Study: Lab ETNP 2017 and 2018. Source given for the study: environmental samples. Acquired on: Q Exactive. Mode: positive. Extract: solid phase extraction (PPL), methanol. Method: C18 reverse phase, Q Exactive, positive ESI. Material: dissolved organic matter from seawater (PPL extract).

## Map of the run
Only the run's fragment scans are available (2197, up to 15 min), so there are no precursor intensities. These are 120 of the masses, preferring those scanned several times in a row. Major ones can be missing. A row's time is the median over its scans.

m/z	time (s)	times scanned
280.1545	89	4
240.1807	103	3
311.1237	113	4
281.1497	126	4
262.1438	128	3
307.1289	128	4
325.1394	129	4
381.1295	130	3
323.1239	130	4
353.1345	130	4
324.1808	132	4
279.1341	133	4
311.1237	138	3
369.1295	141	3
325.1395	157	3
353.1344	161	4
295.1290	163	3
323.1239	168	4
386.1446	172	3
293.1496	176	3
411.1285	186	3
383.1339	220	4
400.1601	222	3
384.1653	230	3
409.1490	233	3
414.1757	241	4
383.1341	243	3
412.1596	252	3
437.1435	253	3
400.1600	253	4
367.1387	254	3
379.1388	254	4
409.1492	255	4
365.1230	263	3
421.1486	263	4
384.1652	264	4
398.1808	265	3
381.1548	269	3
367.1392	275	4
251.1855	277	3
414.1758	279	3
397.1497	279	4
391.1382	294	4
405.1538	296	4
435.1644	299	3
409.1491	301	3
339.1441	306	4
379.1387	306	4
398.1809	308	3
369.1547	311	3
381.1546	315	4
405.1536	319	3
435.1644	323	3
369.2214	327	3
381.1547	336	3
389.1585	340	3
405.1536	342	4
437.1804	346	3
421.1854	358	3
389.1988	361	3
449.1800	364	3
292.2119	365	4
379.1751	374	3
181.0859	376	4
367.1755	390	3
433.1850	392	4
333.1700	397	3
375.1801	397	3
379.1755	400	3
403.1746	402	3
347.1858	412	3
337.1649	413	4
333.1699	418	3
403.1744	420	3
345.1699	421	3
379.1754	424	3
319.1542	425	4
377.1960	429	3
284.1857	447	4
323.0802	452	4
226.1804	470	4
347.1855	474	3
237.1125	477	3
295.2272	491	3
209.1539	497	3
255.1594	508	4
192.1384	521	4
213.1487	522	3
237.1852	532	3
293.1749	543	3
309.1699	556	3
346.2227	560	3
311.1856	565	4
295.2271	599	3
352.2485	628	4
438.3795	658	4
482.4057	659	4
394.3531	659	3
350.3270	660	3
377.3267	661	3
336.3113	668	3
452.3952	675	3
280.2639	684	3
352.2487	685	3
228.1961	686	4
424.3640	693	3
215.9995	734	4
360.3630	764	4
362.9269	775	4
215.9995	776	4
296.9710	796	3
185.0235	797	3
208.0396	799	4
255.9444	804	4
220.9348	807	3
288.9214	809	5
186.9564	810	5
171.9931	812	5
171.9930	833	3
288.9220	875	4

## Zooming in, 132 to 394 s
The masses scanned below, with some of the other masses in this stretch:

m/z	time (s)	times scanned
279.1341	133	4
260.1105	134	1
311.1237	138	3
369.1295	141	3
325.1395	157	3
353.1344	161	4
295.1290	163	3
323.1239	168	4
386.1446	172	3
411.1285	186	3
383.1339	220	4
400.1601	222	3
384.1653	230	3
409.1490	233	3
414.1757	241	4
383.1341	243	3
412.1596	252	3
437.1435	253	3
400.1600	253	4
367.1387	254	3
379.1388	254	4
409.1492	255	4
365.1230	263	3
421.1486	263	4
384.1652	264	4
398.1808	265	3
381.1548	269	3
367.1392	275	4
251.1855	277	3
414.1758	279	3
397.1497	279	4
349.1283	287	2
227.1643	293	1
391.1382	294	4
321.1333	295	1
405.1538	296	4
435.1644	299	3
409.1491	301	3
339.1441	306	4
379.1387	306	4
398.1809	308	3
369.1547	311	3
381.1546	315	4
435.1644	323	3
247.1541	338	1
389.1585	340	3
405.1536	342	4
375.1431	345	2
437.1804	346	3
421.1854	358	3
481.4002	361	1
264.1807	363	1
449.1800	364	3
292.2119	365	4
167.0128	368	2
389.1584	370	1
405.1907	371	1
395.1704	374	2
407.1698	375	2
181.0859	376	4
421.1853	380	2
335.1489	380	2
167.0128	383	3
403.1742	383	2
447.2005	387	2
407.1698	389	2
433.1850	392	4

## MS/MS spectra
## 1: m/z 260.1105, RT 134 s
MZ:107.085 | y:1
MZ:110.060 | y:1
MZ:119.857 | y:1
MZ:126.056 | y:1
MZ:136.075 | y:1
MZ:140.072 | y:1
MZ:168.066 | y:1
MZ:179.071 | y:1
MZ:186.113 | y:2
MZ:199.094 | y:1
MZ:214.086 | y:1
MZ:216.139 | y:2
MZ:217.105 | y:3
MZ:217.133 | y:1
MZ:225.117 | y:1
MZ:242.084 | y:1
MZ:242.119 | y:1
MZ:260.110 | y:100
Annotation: Losses from the precursor: HNCO to 217.105. [M+Na]+ of C9H19NO6; best candidate, uncertain: 2-[2-[2-(2-hydroxyethoxy)ethoxy]ethoxy]ethyl carbamate, NC(=O)OCCOCCOCCOCCO. Likely class: Carboxylic acids and derivatives. This ion alone may not settle the call.

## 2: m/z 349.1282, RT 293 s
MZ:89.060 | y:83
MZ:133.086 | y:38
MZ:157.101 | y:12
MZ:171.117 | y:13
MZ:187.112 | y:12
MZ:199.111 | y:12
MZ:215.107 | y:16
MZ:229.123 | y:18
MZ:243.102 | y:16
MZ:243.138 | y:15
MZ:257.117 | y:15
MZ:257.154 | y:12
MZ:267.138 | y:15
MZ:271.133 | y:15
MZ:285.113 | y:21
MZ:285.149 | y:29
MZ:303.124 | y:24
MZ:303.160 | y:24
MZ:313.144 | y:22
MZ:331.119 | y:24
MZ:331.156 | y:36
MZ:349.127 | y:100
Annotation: Assigned ions: 303.124 C17H19O5+, 133.086 C6H13O3+, 89.060 C4H9O2+. Ion formula C18H21O7+; adduct and structure open.

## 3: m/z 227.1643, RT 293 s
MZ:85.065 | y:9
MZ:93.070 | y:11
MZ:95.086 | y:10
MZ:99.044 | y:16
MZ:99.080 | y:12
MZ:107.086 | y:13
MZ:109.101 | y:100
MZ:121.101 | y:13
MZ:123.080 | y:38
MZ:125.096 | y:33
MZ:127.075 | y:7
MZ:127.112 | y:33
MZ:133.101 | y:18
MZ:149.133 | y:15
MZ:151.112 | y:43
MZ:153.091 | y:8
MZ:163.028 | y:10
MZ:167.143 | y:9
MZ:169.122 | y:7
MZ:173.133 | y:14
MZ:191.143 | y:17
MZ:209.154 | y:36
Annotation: Fragments: 209.154 C13H21O2+, 151.112 C10H15O+, 133.101 C10H13+, 127.112 C8H15O+, 123.080 C8H11O+, 109.101 C8H13+. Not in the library, but it fragments like 7-methylidene-10-oxo-4-propan-2-ylundec-5-enoic acid (C=C(C=CC(CCC(=O)O)C(C)C)CCC(C)=O) offset by -26.0157 = -C2H2. Likely C13H22O3, observed as [M+H]+. The formula is firmer than the structure.

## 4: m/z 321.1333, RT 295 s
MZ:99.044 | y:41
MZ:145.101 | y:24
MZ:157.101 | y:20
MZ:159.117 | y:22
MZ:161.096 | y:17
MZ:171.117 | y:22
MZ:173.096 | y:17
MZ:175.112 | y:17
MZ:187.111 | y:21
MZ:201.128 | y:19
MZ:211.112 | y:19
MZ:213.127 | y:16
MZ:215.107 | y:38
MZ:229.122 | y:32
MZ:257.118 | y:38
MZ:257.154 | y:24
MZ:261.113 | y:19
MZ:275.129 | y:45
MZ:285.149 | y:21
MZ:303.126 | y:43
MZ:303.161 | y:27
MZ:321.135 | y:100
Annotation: Peaks explained: 275.129 C16H19O4+, 99.044 C5H7O2+. Ion formula C17H21O6+; adduct and structure open. Possibly formed in the source.

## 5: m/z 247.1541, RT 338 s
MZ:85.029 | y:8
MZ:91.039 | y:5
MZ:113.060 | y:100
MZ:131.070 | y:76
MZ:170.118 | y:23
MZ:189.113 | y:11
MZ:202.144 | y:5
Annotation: Ion formula C12H23O5+; adduct and structure open.

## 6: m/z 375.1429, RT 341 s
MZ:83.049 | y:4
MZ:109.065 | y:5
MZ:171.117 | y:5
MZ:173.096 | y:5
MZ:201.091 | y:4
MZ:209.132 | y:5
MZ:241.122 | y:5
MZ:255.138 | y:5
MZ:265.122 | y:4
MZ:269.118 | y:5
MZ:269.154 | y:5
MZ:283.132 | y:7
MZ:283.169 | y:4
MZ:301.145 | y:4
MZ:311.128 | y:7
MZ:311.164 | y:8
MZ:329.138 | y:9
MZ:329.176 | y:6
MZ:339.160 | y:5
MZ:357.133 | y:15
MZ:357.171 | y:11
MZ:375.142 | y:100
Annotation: Ion formula C20H23O7+; adduct and structure open. Possibly formed in the source.

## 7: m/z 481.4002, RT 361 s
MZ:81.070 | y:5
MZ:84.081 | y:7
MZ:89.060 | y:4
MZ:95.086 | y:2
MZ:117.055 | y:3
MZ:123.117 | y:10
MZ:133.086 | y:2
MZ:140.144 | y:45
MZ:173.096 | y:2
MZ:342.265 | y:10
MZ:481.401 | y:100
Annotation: Ion formula C28H53N2O4+; adduct and structure open. Likely class: Fatty Acyls.

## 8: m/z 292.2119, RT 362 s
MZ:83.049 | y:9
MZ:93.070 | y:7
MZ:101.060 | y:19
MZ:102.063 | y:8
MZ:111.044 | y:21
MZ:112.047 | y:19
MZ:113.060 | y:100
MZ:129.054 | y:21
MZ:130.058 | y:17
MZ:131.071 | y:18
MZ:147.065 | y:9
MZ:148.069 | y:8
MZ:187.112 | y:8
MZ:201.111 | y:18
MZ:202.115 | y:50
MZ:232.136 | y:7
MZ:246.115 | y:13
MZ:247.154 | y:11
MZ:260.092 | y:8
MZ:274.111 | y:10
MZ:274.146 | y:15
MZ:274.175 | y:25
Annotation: Likely formula C14H26O5 ([M+NH4]+, ion C14H30NO5+).

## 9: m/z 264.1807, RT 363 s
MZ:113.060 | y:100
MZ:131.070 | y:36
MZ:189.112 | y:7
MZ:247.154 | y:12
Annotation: Likely formula C12H22O5 ([M+NH4]+, ion C12H26NO5+).

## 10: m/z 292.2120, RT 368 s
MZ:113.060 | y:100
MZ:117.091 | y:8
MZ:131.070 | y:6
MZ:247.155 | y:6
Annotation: Assigned product ions: 247.155 C12H23O5+, 131.070 C6H11O3+, 117.091 C6H13O2+, 113.060 C6H9O2+. Likely formula C14H26O5 ([M+NH4]+, ion C14H30NO5+).

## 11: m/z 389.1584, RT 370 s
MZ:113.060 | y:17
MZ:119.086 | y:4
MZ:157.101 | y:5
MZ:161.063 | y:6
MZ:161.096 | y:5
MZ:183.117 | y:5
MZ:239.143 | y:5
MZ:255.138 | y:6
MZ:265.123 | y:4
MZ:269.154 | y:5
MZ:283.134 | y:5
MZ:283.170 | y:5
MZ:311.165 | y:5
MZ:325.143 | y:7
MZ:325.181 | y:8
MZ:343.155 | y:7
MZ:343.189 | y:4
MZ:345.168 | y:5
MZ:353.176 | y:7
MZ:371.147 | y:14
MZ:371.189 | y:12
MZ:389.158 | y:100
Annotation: Losses from the precursor: CO2 to 345.168, CH2O2 + H2O to 325.143. Ion formula probably C21H25O7+. This scan alone may not settle the call.

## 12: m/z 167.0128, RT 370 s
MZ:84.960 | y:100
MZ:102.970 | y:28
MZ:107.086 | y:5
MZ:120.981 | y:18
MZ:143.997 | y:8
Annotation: Reads as inorganic or metal-containing ion.

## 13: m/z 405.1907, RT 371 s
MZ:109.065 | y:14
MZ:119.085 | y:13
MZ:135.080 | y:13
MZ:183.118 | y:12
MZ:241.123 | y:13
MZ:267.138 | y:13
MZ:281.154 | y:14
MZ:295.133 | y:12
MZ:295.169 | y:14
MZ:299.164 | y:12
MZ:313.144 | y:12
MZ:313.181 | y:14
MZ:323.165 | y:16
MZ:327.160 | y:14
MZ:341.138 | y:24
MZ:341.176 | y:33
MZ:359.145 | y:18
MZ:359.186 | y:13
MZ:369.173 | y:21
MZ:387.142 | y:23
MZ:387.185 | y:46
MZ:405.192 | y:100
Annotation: Losses from the precursor: CH2O2 to 359.186, CH2O2 + H2O to 341.176. Likely formula C22H28O7 ([M+H]+, ion C22H29O7+). This scan alone may not settle the call.

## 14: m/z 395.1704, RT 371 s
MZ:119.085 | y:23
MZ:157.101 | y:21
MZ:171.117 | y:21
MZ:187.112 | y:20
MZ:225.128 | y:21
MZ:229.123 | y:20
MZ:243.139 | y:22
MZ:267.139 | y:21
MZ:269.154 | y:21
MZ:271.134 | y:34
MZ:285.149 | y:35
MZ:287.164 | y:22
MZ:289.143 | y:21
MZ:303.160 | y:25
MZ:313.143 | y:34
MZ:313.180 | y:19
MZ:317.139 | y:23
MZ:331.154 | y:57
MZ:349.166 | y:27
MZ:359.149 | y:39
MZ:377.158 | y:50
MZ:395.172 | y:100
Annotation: Losses from the precursor: 2 H2O to 359.149, CH2O2 to 349.166, CH2O2 + H2O to 331.154. Likely formula C20H26O8 ([M+H]+, ion C20H27O8+).

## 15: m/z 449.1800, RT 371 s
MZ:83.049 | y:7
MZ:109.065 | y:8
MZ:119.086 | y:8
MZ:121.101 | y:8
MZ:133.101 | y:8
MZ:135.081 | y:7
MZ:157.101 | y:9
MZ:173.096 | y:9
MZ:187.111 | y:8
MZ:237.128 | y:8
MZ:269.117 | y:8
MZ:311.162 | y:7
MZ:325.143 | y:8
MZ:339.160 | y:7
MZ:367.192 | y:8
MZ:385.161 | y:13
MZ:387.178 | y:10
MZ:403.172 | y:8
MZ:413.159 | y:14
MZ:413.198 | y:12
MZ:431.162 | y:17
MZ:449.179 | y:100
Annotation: Losses from the precursor: 2 H2O to 413.159, C6H12O6 to 269.117. Ion formula C23H29O9+; adduct and structure open. This scan alone may not settle the call.

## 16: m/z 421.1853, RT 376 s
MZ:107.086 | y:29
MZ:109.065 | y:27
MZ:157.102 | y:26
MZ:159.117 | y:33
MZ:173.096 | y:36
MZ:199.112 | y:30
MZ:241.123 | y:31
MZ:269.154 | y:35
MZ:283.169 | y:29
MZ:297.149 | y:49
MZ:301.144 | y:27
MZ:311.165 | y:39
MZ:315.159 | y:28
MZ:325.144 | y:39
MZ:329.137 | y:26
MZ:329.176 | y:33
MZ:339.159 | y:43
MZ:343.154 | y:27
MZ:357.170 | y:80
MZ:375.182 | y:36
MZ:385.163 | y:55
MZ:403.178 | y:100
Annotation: Losses from the precursor: 2 H2O to 385.163, CH2O2 + H2O to 357.170, C6H12O6 to 241.123. By mass alone: 159.117 C12H15+, 157.102 C12H13+, 109.065 C7H9O+, 107.086 C8H11+. No confident formula. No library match.

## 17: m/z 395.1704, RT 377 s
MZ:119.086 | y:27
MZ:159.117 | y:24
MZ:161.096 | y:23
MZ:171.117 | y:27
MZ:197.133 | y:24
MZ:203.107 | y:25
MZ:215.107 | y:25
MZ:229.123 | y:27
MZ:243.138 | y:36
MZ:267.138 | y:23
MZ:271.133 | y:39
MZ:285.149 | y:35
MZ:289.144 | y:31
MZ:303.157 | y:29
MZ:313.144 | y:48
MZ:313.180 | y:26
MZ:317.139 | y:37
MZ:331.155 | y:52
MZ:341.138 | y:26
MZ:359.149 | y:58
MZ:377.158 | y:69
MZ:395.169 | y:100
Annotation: Losses from the precursor: 2 H2O to 359.149, 3 H2O to 341.138, CH2O2 + H2O to 331.155, C6H12O6 to 215.107. Peaks explained: 359.149 C20H23O6+, 331.155 C19H23O5+, 313.144 C19H21O4+. Likely formula C20H26O8 ([M+H]+, ion C20H27O8+).

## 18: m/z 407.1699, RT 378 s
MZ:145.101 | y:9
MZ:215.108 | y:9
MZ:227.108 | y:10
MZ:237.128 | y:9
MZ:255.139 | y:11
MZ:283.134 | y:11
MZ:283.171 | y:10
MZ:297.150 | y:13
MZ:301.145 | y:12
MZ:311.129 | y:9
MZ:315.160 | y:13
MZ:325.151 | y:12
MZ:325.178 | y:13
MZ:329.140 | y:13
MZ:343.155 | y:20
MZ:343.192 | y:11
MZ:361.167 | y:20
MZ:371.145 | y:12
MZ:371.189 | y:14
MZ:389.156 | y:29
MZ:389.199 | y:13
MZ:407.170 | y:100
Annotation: Likely formula C21H26O8 ([M+H]+, ion C21H27O8+). This scan alone may not settle the call.

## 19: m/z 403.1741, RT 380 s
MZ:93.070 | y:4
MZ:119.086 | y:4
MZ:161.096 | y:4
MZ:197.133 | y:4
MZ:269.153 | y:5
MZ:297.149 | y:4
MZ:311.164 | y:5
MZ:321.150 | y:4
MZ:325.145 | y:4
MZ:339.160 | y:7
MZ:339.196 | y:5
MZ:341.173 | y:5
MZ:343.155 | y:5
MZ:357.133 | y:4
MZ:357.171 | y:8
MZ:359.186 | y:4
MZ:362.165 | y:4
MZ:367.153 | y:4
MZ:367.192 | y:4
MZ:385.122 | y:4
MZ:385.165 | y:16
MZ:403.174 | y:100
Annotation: Losses from the precursor: 2 H2O to 367.153, C2H6O to 357.133. Ion formula C22H27O7+; adduct and structure open. This scan alone may not settle the call.

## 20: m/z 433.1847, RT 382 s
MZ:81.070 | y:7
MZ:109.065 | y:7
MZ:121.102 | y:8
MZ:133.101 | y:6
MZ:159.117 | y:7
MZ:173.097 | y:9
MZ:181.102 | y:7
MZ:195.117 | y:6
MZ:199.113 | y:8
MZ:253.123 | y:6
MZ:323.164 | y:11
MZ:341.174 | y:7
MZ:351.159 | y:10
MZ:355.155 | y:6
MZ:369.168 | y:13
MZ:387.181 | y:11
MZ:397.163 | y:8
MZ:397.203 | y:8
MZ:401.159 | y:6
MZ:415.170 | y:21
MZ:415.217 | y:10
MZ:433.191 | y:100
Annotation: Losses from the precursor: CH4O to 401.159, 2 H2O to 397.163, CH2O2 + H2O to 369.168. By mass alone: 159.117 C12H15+, 133.101 C10H13+, 121.102 C9H13+, 109.065 C7H9O+, 81.070 C6H9+. No confident formula. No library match.

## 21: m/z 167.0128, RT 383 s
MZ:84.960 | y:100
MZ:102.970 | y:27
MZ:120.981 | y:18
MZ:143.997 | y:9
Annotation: Reads as inorganic or metal-containing ion.

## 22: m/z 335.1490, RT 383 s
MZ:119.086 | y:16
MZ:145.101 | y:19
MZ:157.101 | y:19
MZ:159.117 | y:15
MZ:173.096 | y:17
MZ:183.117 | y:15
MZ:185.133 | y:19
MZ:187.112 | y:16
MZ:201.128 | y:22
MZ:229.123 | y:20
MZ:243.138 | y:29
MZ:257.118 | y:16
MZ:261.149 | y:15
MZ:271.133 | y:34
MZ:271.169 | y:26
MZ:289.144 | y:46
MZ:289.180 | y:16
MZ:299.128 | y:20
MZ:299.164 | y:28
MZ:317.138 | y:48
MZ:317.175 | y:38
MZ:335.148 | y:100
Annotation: Losses from the precursor: H2O to 317.138, 2 H2O to 299.128, CH2O2 to 289.144, CH2O2 + H2O to 271.133. Fragment formulas: 317.138 C18H21O5+, 289.144 C17H21O4+, 271.133 C17H19O3+, 243.138 C16H19O2+, 229.123 C15H17O2+, 201.128 C14H17O+. Likely formula C18H22O6 ([M+H]+, ion C18H23O6+).

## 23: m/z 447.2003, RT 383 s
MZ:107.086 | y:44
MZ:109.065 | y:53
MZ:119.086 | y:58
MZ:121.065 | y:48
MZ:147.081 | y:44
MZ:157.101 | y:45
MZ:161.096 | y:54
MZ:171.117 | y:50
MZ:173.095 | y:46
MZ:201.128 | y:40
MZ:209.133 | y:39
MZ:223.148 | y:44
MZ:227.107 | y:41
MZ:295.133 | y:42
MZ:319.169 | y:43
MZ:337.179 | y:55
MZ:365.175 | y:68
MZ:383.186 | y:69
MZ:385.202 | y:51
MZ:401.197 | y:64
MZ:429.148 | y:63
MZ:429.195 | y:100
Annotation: Likely formula C24H30O8 ([M+H]+, ion C24H31O8+). This scan alone may not settle the call.

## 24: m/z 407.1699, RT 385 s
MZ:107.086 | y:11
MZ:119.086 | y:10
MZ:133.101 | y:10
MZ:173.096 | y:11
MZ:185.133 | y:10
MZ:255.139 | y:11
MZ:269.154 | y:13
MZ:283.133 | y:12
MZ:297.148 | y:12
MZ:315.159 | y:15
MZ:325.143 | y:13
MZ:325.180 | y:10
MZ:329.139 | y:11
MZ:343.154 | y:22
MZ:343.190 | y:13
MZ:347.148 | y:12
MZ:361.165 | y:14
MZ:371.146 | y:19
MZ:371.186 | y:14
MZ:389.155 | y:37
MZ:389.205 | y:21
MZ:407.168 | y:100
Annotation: Losses from the precursor: CH2O2 to 361.165, C2H4O2 to 347.148, CH2O2 + H2O to 343.154. Fragments: 361.165 C20H25O6+, 343.154 C20H23O5+, 325.143 C20H21O4+, 315.159 C19H23O4+. Likely formula C21H26O8 ([M+H]+, ion C21H27O8+).

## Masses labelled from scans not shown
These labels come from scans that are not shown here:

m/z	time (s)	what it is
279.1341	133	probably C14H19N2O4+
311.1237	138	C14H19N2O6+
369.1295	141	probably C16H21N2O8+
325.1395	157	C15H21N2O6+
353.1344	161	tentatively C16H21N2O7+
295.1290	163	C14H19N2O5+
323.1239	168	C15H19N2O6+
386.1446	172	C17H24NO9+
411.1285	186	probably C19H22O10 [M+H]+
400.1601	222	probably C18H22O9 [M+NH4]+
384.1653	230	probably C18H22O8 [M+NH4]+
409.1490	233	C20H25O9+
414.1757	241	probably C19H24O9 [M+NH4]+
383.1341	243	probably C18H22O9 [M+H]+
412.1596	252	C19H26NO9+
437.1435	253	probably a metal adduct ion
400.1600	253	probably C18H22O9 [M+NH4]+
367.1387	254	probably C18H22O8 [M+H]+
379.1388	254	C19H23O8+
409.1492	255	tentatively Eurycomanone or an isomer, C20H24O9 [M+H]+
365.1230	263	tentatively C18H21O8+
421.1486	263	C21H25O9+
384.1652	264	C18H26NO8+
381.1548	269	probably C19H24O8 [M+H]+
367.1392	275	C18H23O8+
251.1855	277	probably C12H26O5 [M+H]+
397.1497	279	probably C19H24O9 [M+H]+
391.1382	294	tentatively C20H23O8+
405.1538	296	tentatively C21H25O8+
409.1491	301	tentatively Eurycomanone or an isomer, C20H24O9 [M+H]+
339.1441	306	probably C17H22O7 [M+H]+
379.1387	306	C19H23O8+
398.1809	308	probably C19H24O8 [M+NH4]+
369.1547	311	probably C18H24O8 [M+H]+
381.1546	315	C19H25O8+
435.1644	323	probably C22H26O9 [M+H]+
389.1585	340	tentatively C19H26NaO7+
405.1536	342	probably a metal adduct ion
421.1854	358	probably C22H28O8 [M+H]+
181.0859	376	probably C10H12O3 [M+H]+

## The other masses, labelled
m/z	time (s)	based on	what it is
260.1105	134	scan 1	tentatively 2-[2-[2-(2-hydroxyethoxy)ethoxy]ethoxy]ethyl carbamate, C9H19NO6 [M+Na]+, usually a lab contaminant
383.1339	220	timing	probably [M+H]+ of the molecule that gives 400.1601 (C18H22O9)
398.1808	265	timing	probably [M+NH4]+ of the molecule that gives 381.1548 (C19H24O8)
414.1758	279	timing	probably [M+NH4]+ of the molecule that gives 397.1497 (C19H24O9)
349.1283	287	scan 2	C18H21O7+
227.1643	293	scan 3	probably C13H22O3 [M+H]+
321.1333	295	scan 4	C17H21O6+
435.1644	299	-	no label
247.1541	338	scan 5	C12H23O5+
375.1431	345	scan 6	probably C20H23O7+
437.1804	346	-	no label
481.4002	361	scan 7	C28H53N2O4+
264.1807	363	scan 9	probably C12H22O5 [M+NH4]+
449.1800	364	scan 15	probably C23H29O9+
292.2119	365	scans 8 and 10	probably C14H26O5 [M+NH4]+
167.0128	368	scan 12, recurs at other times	probably an inorganic or metal-containing ion (perhaps background, or a peak's tail)
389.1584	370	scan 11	tentatively C21H25O7+
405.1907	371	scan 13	probably C22H28O7 [M+H]+
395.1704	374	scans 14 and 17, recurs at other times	probably C20H26O8 [M+H]+ (perhaps background, or a peak's tail)
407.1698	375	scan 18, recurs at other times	probably C21H26O8 [M+H]+ (perhaps background, or a peak's tail)
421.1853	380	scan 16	no label
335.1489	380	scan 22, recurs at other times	probably C18H22O6 [M+H]+ (perhaps background, or a peak's tail)
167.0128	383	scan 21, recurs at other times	probably an inorganic or metal-containing ion (perhaps background, or a peak's tail)
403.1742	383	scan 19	probably C22H27O7+
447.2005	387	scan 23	probably C24H30O8 [M+H]+
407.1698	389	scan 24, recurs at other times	probably C21H26O8 [M+H]+ (perhaps background, or a peak's tail)
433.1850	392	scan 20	no label

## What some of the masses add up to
- At 222 s, 2 masses probably come from one molecule, C18H22O9: 400.1601 [M+NH4]+ and 383.1339 [M+H]+.
- At 269 s, 2 masses probably come from one molecule, C19H24O8: 381.1548 [M+H]+ and 398.1808 [M+NH4]+.
- At 279 s, 2 masses probably come from one molecule, C19H24O9: 397.1497 [M+H]+ and 414.1758 [M+NH4]+.